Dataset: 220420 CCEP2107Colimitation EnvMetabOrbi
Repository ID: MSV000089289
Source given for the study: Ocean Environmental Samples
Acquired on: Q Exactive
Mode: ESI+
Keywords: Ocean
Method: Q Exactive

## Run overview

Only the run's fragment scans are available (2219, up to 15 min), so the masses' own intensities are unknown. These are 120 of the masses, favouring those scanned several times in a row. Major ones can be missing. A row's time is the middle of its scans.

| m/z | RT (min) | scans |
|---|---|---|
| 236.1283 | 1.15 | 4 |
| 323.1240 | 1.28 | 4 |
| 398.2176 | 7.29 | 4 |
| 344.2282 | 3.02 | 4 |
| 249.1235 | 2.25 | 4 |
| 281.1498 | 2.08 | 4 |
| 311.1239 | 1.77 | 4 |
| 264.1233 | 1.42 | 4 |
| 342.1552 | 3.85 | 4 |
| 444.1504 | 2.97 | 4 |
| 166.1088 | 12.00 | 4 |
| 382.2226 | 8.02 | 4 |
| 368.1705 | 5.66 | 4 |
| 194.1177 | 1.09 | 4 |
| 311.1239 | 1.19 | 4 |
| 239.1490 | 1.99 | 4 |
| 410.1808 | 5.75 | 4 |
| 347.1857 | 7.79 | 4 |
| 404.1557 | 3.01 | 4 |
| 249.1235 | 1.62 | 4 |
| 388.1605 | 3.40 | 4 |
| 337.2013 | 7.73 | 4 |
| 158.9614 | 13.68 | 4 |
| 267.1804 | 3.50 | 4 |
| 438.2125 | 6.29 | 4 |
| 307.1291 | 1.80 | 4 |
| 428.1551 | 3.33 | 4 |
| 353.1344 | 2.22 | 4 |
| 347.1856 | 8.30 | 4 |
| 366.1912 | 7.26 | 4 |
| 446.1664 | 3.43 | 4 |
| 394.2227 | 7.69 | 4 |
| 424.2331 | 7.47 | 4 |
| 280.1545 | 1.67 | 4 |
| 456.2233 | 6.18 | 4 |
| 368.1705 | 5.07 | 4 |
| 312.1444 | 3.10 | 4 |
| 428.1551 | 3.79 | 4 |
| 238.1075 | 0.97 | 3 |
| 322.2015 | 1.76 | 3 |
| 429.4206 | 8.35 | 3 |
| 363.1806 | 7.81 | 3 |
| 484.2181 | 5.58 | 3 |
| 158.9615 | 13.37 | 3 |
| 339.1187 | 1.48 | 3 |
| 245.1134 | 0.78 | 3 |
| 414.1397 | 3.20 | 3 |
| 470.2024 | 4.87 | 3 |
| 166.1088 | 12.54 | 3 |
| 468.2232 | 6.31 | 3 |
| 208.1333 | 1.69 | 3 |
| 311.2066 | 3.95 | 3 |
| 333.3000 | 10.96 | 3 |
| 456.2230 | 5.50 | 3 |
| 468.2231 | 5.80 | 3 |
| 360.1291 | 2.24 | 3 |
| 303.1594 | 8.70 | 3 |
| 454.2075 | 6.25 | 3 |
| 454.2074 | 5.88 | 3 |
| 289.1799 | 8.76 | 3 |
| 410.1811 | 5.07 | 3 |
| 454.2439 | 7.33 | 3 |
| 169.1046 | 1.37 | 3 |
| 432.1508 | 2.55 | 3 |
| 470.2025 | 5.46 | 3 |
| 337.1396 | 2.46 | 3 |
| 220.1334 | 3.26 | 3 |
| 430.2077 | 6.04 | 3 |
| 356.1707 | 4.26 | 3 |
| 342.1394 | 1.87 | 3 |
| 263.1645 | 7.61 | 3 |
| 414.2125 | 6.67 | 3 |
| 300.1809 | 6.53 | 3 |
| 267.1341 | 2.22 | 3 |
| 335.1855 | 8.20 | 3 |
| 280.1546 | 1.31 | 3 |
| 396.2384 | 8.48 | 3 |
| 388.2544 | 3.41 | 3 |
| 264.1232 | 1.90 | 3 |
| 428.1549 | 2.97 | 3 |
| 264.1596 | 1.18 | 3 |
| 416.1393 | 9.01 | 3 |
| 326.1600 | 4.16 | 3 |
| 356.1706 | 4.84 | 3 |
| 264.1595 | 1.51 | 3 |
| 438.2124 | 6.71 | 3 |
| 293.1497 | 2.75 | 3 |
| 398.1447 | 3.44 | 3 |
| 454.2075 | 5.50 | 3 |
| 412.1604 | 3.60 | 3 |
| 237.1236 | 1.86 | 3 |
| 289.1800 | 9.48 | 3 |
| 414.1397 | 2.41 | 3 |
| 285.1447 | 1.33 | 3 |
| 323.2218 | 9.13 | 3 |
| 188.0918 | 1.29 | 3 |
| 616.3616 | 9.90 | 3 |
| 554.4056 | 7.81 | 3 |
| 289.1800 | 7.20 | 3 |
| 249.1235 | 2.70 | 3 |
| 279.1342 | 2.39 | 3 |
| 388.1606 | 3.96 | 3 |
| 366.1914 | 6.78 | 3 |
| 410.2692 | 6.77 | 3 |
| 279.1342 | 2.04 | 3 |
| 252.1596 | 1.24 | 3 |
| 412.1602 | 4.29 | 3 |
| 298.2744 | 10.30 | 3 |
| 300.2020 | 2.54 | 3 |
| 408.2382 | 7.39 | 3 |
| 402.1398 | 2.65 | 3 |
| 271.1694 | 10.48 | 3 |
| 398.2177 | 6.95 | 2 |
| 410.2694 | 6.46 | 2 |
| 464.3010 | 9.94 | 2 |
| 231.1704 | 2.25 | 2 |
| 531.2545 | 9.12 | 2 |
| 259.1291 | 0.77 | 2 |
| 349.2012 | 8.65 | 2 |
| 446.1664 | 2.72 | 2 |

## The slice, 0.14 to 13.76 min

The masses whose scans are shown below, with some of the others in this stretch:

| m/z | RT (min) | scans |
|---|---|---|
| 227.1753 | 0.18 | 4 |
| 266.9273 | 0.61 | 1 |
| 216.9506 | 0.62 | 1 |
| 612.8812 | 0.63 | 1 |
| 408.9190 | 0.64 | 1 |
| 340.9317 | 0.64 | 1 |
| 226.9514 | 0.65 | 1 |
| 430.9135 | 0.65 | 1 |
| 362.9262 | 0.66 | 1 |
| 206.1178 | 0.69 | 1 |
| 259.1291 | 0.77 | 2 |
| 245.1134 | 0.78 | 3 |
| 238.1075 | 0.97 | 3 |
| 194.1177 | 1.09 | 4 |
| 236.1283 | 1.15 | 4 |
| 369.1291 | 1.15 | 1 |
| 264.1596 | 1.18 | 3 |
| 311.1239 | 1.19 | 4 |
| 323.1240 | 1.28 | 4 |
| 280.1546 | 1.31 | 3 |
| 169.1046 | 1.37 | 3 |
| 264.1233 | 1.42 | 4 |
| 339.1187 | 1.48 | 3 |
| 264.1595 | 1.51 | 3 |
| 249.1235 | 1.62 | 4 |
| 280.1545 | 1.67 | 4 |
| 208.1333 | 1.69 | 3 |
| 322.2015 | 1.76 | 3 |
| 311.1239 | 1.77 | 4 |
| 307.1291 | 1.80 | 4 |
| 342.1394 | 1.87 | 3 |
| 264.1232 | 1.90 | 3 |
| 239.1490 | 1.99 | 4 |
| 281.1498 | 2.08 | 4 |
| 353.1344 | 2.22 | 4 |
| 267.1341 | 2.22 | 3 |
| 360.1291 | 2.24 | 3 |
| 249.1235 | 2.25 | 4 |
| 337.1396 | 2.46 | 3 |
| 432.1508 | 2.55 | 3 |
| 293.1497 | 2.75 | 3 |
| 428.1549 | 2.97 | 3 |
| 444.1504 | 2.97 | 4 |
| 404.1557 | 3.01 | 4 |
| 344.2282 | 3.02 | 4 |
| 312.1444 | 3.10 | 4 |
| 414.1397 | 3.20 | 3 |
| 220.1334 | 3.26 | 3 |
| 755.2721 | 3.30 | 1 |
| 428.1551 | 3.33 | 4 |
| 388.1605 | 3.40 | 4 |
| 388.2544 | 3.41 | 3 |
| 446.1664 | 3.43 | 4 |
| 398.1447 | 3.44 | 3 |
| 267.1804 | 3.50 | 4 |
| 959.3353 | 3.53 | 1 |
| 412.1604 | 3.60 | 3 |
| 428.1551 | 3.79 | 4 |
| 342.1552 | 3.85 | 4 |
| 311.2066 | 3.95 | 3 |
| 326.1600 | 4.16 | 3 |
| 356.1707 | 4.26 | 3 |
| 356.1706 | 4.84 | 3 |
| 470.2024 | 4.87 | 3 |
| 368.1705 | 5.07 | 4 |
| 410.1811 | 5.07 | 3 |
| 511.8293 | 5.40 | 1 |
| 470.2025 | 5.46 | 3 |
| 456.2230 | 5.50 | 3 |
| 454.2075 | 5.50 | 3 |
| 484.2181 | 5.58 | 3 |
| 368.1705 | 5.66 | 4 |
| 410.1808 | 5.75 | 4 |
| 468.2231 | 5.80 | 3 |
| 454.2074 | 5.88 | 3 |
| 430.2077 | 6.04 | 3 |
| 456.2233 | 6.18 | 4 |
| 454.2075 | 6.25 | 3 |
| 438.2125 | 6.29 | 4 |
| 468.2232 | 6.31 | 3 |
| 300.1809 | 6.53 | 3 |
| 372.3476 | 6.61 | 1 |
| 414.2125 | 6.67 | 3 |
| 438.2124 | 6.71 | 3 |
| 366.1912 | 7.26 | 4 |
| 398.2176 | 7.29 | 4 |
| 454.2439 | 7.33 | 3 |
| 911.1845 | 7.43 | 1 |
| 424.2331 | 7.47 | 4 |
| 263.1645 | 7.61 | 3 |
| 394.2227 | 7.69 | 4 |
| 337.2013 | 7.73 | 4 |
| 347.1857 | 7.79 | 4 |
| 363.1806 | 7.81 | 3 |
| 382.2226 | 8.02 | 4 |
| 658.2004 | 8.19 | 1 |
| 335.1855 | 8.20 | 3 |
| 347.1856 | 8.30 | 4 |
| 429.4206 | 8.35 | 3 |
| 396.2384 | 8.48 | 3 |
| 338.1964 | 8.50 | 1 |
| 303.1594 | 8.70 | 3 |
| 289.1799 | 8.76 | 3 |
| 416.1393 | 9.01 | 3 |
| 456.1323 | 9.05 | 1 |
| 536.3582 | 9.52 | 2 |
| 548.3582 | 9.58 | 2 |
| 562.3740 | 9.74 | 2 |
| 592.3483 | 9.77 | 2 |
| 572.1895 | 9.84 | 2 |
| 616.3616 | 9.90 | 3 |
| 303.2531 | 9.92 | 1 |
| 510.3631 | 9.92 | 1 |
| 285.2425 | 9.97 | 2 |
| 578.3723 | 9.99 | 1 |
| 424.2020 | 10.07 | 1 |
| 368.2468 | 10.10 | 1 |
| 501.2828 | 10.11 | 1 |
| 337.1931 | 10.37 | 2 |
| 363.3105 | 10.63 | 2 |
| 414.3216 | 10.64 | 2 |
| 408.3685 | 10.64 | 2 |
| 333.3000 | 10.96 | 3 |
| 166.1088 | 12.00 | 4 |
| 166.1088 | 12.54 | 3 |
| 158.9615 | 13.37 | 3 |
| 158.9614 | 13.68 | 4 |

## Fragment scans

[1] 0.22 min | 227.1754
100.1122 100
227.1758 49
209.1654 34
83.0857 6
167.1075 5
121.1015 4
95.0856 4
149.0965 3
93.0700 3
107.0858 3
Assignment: The ion is C12H23N2O2+.
Assigned peaks: 83.0857 C6H11+; 100.1122 C6H14N+; 167.1075 C10H15O2+ (loss of C2H8N2); 209.1654 C12H21N2O+ (loss of H2O); 227.1758 precursor

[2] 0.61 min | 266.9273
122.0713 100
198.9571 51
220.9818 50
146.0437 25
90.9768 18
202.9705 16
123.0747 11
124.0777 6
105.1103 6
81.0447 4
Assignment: Likely inorganic or metal-containing ion. This scan alone may not settle the call.

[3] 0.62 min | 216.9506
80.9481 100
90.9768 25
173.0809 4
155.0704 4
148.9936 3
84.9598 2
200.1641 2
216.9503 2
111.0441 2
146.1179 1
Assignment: Likely inorganic or metal-containing ion.

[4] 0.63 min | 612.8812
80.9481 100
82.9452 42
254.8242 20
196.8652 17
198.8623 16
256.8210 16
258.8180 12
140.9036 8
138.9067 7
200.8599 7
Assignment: Likely inorganic or metal-containing ion.

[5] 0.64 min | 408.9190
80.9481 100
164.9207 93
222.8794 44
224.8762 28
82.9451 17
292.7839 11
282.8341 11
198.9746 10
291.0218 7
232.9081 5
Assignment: Likely inorganic or metal-containing ion.

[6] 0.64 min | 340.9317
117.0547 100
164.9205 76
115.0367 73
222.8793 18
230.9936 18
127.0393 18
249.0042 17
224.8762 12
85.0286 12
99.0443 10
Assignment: Likely inorganic or metal-containing ion. This scan alone may not settle the call.

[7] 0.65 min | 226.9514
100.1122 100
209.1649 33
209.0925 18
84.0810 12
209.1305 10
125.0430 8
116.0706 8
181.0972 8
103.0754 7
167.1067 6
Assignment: Likely salt cluster ion. This scan alone may not settle the call.

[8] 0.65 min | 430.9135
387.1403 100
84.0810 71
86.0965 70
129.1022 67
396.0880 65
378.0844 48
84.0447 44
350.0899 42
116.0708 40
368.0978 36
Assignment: Likely salt cluster ion. This scan alone may not settle the call.

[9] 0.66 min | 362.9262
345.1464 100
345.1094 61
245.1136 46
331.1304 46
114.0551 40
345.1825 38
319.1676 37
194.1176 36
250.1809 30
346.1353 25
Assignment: Likely salt cluster ion. This scan alone may not settle the call.

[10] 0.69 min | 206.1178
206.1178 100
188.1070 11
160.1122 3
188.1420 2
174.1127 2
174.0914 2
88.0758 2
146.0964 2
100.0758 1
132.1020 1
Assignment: The ion is C12H16NO2+.
Assigned peaks: 88.0758 C4H10NO+; 100.0758 C5H10NO+; 146.0964 C10H12N+ (loss of C2H4O2); 160.1122 C11H14N+ (loss of CH2O2); 174.0914 C11H12NO+ (loss of CH4O); 188.1070 C12H14NO+ (loss of H2O); 206.1178 precursor

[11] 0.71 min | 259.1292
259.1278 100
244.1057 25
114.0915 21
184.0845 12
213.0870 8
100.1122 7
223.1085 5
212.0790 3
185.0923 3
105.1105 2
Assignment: C11H19N2O5+; most likely C11H18N2O5 as [M+H]+. No structure assigned.
Assigned peaks: 100.1122 C6H14N+; 114.0915 C6H12NO+; 184.0845 C8H12N2O3+•; 185.0923 C8H13N2O3+ (loss of C3H6O2); 212.0790 C9H12N2O4+•; 213.0870 C9H13N2O4+ (loss of C2H6O); 223.1085 C11H15N2O3+ (loss of 2 H2O); 244.1057 C10H16N2O5+•; 259.1278 precursor

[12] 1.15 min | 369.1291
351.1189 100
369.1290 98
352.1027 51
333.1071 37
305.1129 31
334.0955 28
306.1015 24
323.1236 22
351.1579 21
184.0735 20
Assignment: Precursor loses NH3 to 352.1027, H2O to 351.1189, 2 H2O to 333.1071, CH2O2 + H2O to 305.1129.

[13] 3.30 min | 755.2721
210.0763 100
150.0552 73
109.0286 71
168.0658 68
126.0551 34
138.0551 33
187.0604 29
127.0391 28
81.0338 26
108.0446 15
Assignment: Tentative composition C30H47N2O20+.
Assigned peaks: 81.0338 C5H5O+; 108.0446 C6H6NO+; 109.0286 C6H5O2+; 126.0551 C6H8NO2+; 127.0391 C6H7O3+; 138.0551 C7H8NO2+; 150.0552 C8H8NO2+; 168.0658 C8H10NO3+; 187.0604 C8H11O5+; 210.0763 C10H12NO4+

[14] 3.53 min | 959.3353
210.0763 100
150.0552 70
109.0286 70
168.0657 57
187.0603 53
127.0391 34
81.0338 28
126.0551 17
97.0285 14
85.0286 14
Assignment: Fragments with one fitting formula: 168.0657 C8H10NO3+, 127.0391 C6H7O3+, 126.0551 C6H8NO2+, 109.0286 C6H5O2+, 97.0285 C5H5O2+, 85.0286 C4H5O2+, 81.0338 C5H5O+.

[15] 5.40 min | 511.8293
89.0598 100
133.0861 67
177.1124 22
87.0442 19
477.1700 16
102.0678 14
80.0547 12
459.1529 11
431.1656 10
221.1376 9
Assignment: Fragments with one fitting formula: 133.0861 C6H13O3+, 89.0598 C4H9O2+, 87.0442 C4H7O2+. Possible markers: 133.0861 (polyethylene glycol unit), 89.0598 (polyethylene glycol unit).

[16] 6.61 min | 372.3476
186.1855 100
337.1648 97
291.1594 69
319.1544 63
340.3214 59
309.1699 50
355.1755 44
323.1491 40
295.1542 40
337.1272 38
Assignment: Tentative composition C22H46NO3+. Some main peaks are unassigned, so the spectrum may be mixed.

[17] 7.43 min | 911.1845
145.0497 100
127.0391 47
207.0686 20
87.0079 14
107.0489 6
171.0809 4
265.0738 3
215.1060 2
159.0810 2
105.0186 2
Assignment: Fragments with one fitting formula: 145.0497 C6H9O4+, 127.0391 C6H7O3+, 107.0489 C7H7O+, 87.0079 C3H3O3+.

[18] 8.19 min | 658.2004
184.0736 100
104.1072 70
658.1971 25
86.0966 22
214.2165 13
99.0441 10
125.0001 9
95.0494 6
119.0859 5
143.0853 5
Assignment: Fragments with one fitting formula: 119.0859 C9H11+, 104.1072 C5H14NO+, 99.0441 C5H7O2+, 95.0494 C6H7O+, 86.0966 C5H12N+. Possible markers: 104.1072 (choline).

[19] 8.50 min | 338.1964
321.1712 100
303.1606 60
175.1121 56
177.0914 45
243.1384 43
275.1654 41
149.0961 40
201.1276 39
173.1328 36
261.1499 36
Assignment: C18H28NO5+; most likely C18H24O5 as [M+NH4]+. No structure assigned.
Assigned peaks: 149.0961 C10H13O+; 173.1328 C13H17+; 175.1121 C12H15O+; 177.0914 C11H13O2+; 201.1276 C14H17O+; 243.1384 C16H19O2+; 275.1654 C17H23O3+ (loss of CH5NO2)

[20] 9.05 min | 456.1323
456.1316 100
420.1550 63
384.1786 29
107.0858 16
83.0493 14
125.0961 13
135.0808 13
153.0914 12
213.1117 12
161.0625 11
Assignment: C20H29Cl2NNaO5+; most likely C20H29Cl2NO5 as [M+Na]+. No structure assigned.
Assigned peaks: 83.0493 C5H7O+; 107.0858 C8H11+; 125.0961 C8H13O+; 135.0808 C9H11O+; 153.0914 C9H13O2+; 213.1117 C11H17O4+; 420.1550 C20H28ClNNaO5+ (loss of HCl); 456.1316 precursor

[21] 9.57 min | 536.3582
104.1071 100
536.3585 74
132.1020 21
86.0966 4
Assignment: Likely LDGCC 20:5, CCC=CCC=CCC=CCC=CCC=CCCCC(=O)OCC(O)COC(OCC[N+](C)(C)C)C(=O)[O-] or a close isomer (C30H49NO7, [M+H]+). This scan alone may not settle the call.
Assigned peaks: 86.0966 C5H12N+; 104.1071 C5H14NO+; 132.1020 C6H14NO2+; 536.3585 precursor
Candidates for C30H49NO7 [M+H]+, with the chance of each: LDGCC 20:5, CCC=CCC=CCC=CCC=CCC=CCCCC(=O)OCC(O)COC(OCC[N+](C)(C)C)C(=O)[O-] 23%; something else 77%

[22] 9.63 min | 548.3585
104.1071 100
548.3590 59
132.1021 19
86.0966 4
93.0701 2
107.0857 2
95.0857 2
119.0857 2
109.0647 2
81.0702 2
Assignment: Tentative composition C31H50NO7+. This ion alone may not settle the call.
Assigned peaks: 86.0966 C5H12N+; 104.1071 C5H14NO+; 132.1021 C6H14NO2+; 548.3590 precursor

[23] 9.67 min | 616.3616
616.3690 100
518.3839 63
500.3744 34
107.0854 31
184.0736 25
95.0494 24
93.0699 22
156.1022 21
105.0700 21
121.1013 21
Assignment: Precursor loses H3PO4 to 518.3839. Formula candidates: C31H55NO9P+ 0.71. Top candidate: [M+H]+ of C31H54NO9P. Under C31H55NO9P+: peaks explained: 518.3839 C31H52NO5+, 184.0736 C5H15NO4P+, 156.1022 C8H14NO2+, 121.1013 C9H13+, 107.0854 C8H11+, 105.0700 C8H9+, 95.0494 C6H7O+, 93.0699 C7H9+.

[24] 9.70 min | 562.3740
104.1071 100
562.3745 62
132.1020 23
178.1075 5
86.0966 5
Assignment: [M+H]+ of C32H51NO7; a weak lead is LDGCC 22:6, CCC=CCC=CCC=CCC=CCC=CCC=CCCC(=O)OCC(O)COC(OCC[N+](C)(C)C)C(=O)[O-] or something close to it.
Assigned peaks: 86.0966 C5H12N+; 104.1071 C5H14NO+; 132.1020 C6H14NO2+; 178.1075 C7H16NO4+; 562.3745 precursor

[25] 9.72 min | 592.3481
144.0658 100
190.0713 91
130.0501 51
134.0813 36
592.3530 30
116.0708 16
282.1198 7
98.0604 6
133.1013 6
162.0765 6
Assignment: Tentative composition C32H50NO9+. This scan alone may not settle the call.
Assigned peaks: 98.0604 C5H8NO+; 116.0708 C5H10NO2+; 130.0501 C5H8NO3+; 133.1013 C10H13+; 134.0813 C5H12NO3+; 144.0658 C6H10NO3+; 162.0765 C6H12NO4+; 190.0713 C7H12NO5+; 592.3530 precursor

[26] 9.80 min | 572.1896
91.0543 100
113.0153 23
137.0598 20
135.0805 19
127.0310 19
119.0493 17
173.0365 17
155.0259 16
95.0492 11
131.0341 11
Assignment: Fragments with one fitting formula: 137.0598 C8H9O2+, 135.0805 C9H11O+, 131.0341 C5H7O4+, 95.0492 C6H7O+, 91.0543 C7H7+. Possible markers: 91.0543 (benzyl or tropylium). Formula candidates: C25H35NO12P+ 0.34.

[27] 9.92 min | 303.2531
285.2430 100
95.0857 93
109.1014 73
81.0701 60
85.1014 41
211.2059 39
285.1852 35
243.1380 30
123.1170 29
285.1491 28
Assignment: A weak lead: MG 14:0, C17H34O4, [M+H]+.
Assigned peaks: 81.0701 C6H9+; 85.1014 C6H13+; 95.0857 C7H11+; 109.1014 C8H13+; 123.1170 C9H15+; 211.2059 C14H27O+ (loss of C3H8O3); 285.2430 C17H33O3+ (loss of H2O)

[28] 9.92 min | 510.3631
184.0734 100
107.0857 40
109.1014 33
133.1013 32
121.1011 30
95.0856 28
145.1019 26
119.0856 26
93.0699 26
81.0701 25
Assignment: Fragments with one fitting formula: 133.1013 C10H13+, 121.1011 C9H13+, 119.0856 C9H11+, 109.1014 C8H13+, 107.0857 C8H11+, 95.0856 C7H11+, 93.0699 C7H9+, 81.0701 C6H9+.

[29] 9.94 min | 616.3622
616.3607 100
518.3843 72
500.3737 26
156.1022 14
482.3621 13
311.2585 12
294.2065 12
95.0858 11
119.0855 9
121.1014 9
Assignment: Precursor loses H3PO4 to 518.3843. Formula candidates: C31H55NO9P+ 0.81. Top candidate: [M+H]+ of C31H54NO9P. Under C31H55NO9P+: assigned ions: 518.3843 C31H52NO5+, 311.2585 C19H35O3+, 294.2065 C17H28NO3+, 156.1022 C8H14NO2+, 121.1014 C9H13+, 119.0855 C9H11+, 95.0858 C7H11+.

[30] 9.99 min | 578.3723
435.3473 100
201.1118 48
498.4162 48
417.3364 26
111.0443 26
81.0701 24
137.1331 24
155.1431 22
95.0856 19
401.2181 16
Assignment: Precursor loses SO3 to 498.4162. Fragments with one fitting formula: 155.1431 C10H19O+, 137.1331 C10H17+, 111.0443 C6H7O2+, 95.0856 C7H11+, 81.0701 C6H9+.

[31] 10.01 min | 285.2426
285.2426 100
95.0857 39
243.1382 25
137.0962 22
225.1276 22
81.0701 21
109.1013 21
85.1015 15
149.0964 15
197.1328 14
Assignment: Comes out with scan 27, and together they fit one molecule, C17H34O4, as [M+H]+ there and [M+H-H2O]+ here. That would make the ion C17H33O3+.
Assigned peaks: 81.0701 C6H9+; 85.1015 C6H13+; 95.0857 C7H11+; 109.1013 C8H13+; 137.0962 C9H13O+; 149.0964 C10H13O+; 285.2426 precursor

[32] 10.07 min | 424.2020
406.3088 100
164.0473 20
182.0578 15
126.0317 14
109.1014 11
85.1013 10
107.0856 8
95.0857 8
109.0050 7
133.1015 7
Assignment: Fragments with one fitting formula: 133.1015 C10H13+, 109.1014 C8H13+, 107.0856 C8H11+, 95.0857 C7H11+, 85.1013 C6H13+.

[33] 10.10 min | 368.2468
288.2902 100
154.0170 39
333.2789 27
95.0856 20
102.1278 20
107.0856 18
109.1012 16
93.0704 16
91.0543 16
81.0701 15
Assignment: C17H38NO5S+; most likely C17H37NO5S as [M+H]+. No structure assigned.
Assigned peaks: 81.0701 C6H9+; 91.0543 C7H7+; 93.0704 C7H9+; 95.0856 C7H11+; 102.1278 C6H16N+; 107.0856 C8H11+; 109.1012 C8H13+; 154.0170 C3H8NO4S+; 288.2902 C17H38NO2+ (loss of SO3)

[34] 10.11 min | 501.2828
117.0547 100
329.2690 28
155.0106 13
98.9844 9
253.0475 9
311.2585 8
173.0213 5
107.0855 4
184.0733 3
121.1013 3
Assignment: A weak lead: LPG 16:0;O, C22H45O10P, [M+H]+.
Assigned peaks: 98.9844 H4O4P+; 117.0547 C5H9O3+; 155.0106 C3H8O5P+; 173.0213 C3H10O6P+; 253.0475 C8H14O7P+; 311.2585 C19H35O3+; 329.2690 C19H37O4+

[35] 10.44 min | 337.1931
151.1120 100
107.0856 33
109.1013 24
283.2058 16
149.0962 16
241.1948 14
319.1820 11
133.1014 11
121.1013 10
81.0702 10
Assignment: Tentative composition C19H30O3P+. This ion alone may not settle the call.

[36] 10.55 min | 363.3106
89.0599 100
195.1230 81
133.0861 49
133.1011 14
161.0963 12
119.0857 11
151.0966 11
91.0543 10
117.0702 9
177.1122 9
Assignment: Likely 3,6,9,12-Tetraoxatetracosan-1-ol, CCCCCCCCCCCCOCCOCCOCCOCCO or a close isomer (C20H42O5, [M+H]+).
Assigned peaks: 91.0543 C7H7+; 117.0702 C9H9+; 119.0857 C9H11+; 133.1011 C10H13+; 151.0966 C6H15O4+; 195.1230 C8H19O5+
Candidates for C20H42O5 [M+H]+, with the chance of each: 3,6,9,12-Tetraoxatetracosan-1-ol, CCCCCCCCCCCCOCCOCCOCCOCCO 22%; something else 78%

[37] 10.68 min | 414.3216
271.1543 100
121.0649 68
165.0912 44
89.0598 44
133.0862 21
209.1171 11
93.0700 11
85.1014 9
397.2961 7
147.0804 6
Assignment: C23H44NO5+; most likely C23H40O5 as [M+NH4]+. No structure assigned.
Assigned peaks: 85.1014 C6H13+; 93.0700 C7H9+; 121.0649 C8H9O+; 147.0804 C10H11O+; 165.0912 C10H13O2+; 209.1171 C12H17O3+; 271.1543 C14H23O5+; 397.2961 C23H41O5+ (loss of NH3)

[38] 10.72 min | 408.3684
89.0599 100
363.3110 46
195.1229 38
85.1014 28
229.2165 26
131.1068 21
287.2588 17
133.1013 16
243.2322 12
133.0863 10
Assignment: Tentative composition C22H50NO5+.
Assigned peaks: 85.1014 C6H13+; 131.1068 C7H15O2+; 133.1013 C10H13+; 195.1229 C8H19O5+; 363.3110 C20H43O5+ (loss of C2H7N)
Candidates for C22H46O5 [M+NH4]+, with the chance of each: 1-[2-[2-[2-(2-ethoxyethoxy)ethoxy]ethoxy]ethoxy]dodecane, CCCCCCCCCCCCOCCOCCOCCOCCOCC 9%; 2-[2-[2-(2-tetradecoxyethoxy)ethoxy]ethoxy]ethanol, CCCCCCCCCCCCCCOCCOCCOCCOCCO 5%; something else 86%

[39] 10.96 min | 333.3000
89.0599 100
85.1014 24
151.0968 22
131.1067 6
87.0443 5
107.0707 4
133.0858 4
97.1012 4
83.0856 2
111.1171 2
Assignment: [M+H]+ of C19H40O4; a weak lead is 2-[2-(2-tridecoxyethoxy)ethoxy]ethanol, CCCCCCCCCCCCCOCCOCCOCCO or something close to it.
Assigned peaks: 85.1014 C6H13+; 87.0443 C4H7O2+; 131.1067 C7H15O2+; 151.0968 C6H15O4+

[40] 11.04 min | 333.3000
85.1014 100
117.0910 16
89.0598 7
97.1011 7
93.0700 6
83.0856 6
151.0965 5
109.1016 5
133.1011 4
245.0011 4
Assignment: C19H41O4+; most likely C19H40O4 as [M+H]+. No structure assigned. Likely class: Organooxygen compounds.
Assigned peaks: 83.0856 C6H11+; 85.1014 C6H13+; 93.0700 C7H9+; 97.1011 C7H13+; 109.1016 C8H13+; 117.0910 C6H13O2+; 133.1011 C10H13+; 151.0965 C6H15O4+
Candidates for C19H40O4 [M+H]+, with the chance of each: 1-[1-(1-decoxypropan-2-yloxy)propan-2-yloxy]propan-2-ol, CCCCCCCCCCOCC(C)OCC(C)OCC(C)O 26%; 2-[2-(2-tridecoxyethoxy)ethoxy]ethanol, CCCCCCCCCCCCCOCCOCCOCCO 11%; CC(CO)OCC(C)OCC(C)OC(C)(C)C(C)CC(C)(C)C 3%; something else 60%

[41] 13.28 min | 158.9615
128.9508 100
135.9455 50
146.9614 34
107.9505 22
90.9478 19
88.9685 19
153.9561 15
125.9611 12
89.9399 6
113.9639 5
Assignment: Likely salt cluster ion.

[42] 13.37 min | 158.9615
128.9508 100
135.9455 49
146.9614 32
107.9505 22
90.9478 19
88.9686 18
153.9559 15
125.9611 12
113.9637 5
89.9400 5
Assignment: Likely salt cluster ion.

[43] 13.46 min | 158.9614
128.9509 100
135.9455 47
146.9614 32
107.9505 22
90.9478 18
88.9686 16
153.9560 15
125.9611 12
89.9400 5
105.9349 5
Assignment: Likely salt cluster ion.

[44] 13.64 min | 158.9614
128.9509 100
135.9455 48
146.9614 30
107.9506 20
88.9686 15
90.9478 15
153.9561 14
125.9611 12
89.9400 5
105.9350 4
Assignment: Likely salt cluster ion.

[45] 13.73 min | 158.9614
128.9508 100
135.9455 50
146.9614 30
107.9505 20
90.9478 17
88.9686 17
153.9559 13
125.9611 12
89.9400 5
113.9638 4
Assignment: Likely salt cluster ion.

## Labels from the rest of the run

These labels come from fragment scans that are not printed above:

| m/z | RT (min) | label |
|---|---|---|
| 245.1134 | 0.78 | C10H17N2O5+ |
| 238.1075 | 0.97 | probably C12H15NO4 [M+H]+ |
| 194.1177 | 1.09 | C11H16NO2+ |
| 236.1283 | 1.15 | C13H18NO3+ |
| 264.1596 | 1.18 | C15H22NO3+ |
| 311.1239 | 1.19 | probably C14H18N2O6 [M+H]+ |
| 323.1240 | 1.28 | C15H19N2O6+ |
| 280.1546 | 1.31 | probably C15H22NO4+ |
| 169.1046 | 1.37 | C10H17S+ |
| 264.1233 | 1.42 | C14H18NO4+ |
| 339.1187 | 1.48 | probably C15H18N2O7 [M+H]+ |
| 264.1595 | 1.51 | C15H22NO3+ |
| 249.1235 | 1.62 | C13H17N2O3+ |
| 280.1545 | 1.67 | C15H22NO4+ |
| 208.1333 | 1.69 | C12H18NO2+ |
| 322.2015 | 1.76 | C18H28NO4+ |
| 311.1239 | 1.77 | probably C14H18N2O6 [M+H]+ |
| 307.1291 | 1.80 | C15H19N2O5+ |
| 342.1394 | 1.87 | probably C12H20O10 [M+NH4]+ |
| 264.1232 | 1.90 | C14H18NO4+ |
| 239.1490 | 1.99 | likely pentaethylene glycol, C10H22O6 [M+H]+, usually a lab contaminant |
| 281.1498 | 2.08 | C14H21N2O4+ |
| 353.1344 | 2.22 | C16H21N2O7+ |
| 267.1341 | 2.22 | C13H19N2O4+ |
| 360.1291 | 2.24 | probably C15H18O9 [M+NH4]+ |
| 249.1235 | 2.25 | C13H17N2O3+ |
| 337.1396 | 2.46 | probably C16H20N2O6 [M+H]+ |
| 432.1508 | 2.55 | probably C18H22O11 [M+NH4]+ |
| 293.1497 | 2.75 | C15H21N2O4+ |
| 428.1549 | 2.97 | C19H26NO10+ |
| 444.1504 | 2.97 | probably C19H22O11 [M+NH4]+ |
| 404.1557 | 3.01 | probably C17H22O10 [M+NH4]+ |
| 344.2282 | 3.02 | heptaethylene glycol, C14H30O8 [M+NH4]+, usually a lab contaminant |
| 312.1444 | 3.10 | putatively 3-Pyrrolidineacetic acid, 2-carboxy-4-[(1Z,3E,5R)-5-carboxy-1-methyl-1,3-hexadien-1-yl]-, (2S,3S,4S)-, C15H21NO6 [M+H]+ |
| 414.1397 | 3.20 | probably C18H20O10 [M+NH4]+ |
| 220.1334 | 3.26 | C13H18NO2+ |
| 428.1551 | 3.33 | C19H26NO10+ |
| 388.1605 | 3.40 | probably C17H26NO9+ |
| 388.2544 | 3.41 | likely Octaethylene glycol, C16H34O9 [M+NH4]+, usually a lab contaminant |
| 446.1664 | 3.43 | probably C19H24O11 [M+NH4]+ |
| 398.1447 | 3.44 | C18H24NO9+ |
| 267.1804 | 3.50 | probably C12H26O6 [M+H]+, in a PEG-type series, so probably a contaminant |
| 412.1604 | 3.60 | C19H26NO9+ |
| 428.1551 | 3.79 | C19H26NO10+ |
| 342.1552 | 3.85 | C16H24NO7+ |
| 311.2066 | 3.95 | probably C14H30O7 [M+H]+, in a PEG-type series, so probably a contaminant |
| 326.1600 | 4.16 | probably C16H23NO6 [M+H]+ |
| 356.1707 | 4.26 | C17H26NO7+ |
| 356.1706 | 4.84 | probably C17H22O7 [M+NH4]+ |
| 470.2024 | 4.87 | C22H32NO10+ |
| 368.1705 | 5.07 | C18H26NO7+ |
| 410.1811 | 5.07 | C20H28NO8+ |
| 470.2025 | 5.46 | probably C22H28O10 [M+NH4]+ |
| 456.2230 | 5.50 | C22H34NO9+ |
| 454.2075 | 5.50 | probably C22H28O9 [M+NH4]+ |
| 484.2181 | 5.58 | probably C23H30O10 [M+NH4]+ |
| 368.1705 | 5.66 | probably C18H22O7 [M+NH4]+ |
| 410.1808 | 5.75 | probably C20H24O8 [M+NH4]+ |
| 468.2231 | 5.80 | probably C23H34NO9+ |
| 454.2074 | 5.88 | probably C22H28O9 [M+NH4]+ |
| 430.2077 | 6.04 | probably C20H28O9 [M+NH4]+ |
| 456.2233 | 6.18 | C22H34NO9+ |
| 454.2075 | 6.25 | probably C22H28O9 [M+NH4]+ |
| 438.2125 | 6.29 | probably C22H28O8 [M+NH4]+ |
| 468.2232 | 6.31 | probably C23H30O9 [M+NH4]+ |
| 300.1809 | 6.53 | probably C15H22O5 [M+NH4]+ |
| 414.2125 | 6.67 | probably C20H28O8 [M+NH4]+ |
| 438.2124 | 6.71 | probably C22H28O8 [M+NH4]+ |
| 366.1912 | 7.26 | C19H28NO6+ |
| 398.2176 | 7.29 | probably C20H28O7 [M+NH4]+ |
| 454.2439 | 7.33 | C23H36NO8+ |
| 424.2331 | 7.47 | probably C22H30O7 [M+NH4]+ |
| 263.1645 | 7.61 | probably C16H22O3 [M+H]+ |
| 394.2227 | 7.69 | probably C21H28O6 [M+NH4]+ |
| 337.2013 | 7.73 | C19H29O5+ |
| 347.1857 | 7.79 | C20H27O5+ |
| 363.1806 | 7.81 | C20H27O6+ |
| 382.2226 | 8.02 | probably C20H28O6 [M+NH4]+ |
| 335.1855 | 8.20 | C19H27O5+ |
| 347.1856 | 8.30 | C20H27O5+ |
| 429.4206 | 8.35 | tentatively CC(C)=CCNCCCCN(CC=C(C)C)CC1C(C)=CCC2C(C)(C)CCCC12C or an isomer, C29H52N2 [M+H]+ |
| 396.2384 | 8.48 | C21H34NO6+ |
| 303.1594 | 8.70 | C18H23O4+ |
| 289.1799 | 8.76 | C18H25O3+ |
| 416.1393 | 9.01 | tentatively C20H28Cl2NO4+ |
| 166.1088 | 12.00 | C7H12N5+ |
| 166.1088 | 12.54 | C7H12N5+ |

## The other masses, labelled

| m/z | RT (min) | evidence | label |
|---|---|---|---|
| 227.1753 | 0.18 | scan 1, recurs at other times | C12H23N2O2+ (perhaps background, or a peak's tail) |
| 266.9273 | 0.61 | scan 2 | probably an inorganic or metal-containing ion |
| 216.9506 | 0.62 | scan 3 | probably an inorganic or metal-containing ion |
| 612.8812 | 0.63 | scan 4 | probably an inorganic or metal-containing ion |
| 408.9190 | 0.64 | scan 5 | probably an inorganic or metal-containing ion |
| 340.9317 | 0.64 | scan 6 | probably an inorganic or metal-containing ion |
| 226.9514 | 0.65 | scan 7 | probably a salt cluster ion |
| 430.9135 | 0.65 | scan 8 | probably a salt cluster ion |
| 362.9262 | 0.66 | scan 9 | probably a salt cluster ion |
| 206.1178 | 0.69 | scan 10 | C12H16NO2+ |
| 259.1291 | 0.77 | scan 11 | probably C11H18N2O5 [M+H]+ |
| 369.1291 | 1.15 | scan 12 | unknown |
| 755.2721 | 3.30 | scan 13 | tentatively C30H47N2O20+ |
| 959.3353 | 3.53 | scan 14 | unknown |
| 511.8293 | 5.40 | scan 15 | unknown |
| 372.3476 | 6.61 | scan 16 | tentatively C22H46NO3+ (the spectrum may be mixed) |
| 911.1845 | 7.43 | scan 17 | unknown |
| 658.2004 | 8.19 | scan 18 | unknown |
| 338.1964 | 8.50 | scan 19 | probably C18H24O5 [M+NH4]+ |
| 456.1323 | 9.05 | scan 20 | probably C20H29Cl2NO5 [M+Na]+ |
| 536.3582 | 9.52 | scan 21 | likely LDGCC 20:5 or an isomer, C30H49NO7 [M+H]+ |
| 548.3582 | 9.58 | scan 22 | tentatively C31H50NO7+ |
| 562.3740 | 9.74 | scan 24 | tentatively LDGCC 22:6 or an isomer, C32H51NO7 [M+H]+ |
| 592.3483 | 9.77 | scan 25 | tentatively C32H50NO9+ |
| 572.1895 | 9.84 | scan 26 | unknown |
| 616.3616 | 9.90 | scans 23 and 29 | unknown |
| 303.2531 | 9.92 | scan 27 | tentatively MG 14:0, C17H34O4 [M+H]+ |
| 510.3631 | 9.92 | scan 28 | unknown |
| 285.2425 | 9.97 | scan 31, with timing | probably [M+H-H2O]+ of the molecule that gives 303.2531 (tentatively MG 14:0) |
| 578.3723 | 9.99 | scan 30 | unknown |
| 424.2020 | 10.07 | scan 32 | unknown |
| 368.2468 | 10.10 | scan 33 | probably C17H37NO5S [M+H]+ |
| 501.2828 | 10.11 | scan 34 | tentatively LPG 16:0;O, C22H45O10P [M+H]+ |
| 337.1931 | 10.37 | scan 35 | tentatively C19H30O3P+ |
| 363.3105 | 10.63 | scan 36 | likely 3,6,9,12-Tetraoxatetracosan-1-ol or an isomer, C20H42O5 [M+H]+, usually a lab contaminant |
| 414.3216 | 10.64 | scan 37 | probably C23H40O5 [M+NH4]+ |
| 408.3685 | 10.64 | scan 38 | tentatively C22H50NO5+ |
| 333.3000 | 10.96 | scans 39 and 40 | tentatively 2-[2-(2-tridecoxyethoxy)ethoxy]ethanol or an isomer, C19H40O4 [M+H]+, usually a lab contaminant |
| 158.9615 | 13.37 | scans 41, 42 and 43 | probably a salt cluster ion |
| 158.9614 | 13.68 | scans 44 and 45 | probably a salt cluster ion |

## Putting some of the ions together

- At 9.92 min, 2 masses probably come from one molecule, tentatively MG 14:0 (C17H34O4): 303.2531 [M+H]+ and 285.2425 [M+H-H2O]+.